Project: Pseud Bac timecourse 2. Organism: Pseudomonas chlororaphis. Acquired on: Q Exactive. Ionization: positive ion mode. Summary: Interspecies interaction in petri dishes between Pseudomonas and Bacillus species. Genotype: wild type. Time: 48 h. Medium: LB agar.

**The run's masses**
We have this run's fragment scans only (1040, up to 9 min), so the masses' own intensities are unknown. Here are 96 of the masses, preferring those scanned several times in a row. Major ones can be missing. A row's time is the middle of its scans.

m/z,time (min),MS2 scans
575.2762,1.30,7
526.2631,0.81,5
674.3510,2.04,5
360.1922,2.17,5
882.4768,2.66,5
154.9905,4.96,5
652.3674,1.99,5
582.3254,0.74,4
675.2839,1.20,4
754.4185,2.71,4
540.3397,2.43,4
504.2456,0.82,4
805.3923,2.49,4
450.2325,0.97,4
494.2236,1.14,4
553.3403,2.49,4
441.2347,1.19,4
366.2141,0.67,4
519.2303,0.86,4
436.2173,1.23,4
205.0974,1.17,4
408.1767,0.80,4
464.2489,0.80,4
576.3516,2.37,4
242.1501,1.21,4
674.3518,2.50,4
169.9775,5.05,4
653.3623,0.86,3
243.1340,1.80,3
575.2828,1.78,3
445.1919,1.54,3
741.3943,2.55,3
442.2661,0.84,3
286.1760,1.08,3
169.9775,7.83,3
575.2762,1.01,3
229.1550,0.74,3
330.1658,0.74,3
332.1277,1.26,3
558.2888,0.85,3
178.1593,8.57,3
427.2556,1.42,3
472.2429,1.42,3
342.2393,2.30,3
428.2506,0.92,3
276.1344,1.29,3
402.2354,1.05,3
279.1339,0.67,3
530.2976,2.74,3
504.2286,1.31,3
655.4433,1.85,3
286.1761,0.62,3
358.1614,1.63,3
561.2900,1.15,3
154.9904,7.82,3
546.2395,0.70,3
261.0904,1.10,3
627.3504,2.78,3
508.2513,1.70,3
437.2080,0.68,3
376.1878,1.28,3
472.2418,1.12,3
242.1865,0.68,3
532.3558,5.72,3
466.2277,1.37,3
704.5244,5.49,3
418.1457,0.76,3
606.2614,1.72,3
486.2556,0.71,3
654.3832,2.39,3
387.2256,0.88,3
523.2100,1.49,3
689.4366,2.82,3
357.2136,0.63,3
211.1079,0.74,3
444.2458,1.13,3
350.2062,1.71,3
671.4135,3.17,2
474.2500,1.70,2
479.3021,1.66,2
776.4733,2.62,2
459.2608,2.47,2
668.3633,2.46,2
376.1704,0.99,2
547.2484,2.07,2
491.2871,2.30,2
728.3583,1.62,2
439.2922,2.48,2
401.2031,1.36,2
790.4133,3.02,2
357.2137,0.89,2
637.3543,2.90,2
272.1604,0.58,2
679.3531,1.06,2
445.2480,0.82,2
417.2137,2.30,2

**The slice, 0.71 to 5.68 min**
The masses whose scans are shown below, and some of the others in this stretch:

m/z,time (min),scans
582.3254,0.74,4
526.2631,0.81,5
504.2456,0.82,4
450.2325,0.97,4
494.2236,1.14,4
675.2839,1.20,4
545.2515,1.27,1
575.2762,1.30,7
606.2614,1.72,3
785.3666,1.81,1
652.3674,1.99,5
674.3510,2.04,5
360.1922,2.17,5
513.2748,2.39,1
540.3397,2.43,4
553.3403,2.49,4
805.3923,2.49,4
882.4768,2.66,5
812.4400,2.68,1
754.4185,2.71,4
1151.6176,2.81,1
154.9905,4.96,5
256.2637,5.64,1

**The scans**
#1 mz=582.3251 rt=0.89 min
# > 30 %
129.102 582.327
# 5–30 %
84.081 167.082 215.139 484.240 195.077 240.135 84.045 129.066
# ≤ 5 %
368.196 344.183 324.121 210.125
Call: C26H44N7O8+; most likely C26H43N7O8 as [M+H]+. No structure assigned. Estimated probability 0.89. Class: Polypeptides.
Possible structures for C26H43N7O8 [M+H]+ (probability):
CC(C)C(NC(=O)C1CCCN1C(=O)C(CCCCN)NC(=O)C(CCC(N)=O)NC(=O)C1CCC(=O)N1)C(=O)O (in silico) 0.19
something else 0.81
Peaks:
582.327 C26H44N7O8+ precursor
484.240 C21H34N5O8+ (loss of C5H10N2)
240.135 C11H18N3O3+
215.139 C10H19N2O3+
195.077 C9H11N2O3+
167.082 C8H11N2O2+
129.102 C6H13N2O+
129.066 C5H9N2O2+
84.081 C5H10N+
84.045 C4H6NO+

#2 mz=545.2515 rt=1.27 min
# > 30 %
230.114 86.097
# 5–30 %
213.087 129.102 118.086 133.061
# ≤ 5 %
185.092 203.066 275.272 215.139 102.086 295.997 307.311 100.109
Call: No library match. No confident formula. Small ions: 129.102 C6H13N2O+, 118.086 C5H12NO2+, 86.097 C5H12N+.

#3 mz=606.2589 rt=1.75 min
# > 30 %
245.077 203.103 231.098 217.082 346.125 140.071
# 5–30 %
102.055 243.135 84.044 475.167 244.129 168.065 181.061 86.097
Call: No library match. No confident formula. Small ions: 168.065 C8H10NO3+, 140.071 C7H10NO2+, 102.055 C4H8NO2+, 86.097 C5H12N+, 84.044 C4H6NO+.

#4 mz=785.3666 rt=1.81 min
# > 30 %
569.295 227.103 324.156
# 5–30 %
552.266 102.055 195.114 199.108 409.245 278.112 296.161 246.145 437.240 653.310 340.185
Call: C33H53N8O14+; most likely C33H52N8O14 as [M+H]+. No structure assigned. Estimated probability 0.81.
Peaks:
653.310 C24H45N8O13+ (loss of C9H8O)
246.145 C10H20N3O4+
199.108 C9H15N2O3+
195.114 C10H15N2O2+
102.055 C4H8NO2+

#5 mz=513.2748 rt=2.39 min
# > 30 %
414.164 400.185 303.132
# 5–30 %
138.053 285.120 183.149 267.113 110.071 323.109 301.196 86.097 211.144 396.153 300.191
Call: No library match. No confident formula. Small ions: 110.071 C5H8N3+, 86.097 C5H12N+.

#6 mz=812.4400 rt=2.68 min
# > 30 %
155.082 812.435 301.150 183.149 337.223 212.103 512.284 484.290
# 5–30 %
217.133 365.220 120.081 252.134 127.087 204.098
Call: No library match. No confident formula. Small ions: 155.082 C7H11N2O2+, 127.087 C6H11N2O+, 120.081 C8H10N+.

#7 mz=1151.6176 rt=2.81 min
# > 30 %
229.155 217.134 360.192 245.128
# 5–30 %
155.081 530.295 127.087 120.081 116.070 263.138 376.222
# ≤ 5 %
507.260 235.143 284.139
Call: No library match. No confident formula. Small ions: 155.081 C7H11N2O2+, 127.087 C6H11N2O+, 120.081 C8H10N+, 116.070 C5H10NO2+.

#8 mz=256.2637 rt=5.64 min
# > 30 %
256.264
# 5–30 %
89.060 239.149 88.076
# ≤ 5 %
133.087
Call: Best ion formula, uncertain: C16H34NO+. May be an in-source fragment.

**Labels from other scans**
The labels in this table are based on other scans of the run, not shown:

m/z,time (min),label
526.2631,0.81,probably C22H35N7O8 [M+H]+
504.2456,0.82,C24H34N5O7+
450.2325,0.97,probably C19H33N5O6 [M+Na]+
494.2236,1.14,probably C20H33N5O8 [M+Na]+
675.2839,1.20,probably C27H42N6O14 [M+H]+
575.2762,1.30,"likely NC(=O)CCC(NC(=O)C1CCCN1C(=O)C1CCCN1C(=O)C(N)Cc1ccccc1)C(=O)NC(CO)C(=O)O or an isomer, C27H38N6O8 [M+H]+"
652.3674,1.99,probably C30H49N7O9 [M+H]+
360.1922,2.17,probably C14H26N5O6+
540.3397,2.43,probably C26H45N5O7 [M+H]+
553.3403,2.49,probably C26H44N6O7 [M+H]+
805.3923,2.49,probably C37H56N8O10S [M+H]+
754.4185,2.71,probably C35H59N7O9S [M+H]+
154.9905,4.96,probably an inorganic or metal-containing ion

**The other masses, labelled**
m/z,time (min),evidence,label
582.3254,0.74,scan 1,probably C26H43N7O8 [M+H]+
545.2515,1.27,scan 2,unassigned
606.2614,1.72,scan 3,unassigned
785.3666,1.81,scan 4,probably C33H52N8O14 [M+H]+
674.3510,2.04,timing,probably [M+Na]+ of the molecule that gives 652.3674 (C30H49N7O9)
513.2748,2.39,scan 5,unassigned
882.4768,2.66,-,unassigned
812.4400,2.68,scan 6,unassigned
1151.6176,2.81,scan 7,unassigned
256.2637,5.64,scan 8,tentatively C16H34NO+

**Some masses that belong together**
- At 1.99 min, 2 masses probably come from one molecule, C30H49N7O9: 652.3674 [M+H]+ and 674.3510 [M+Na]+.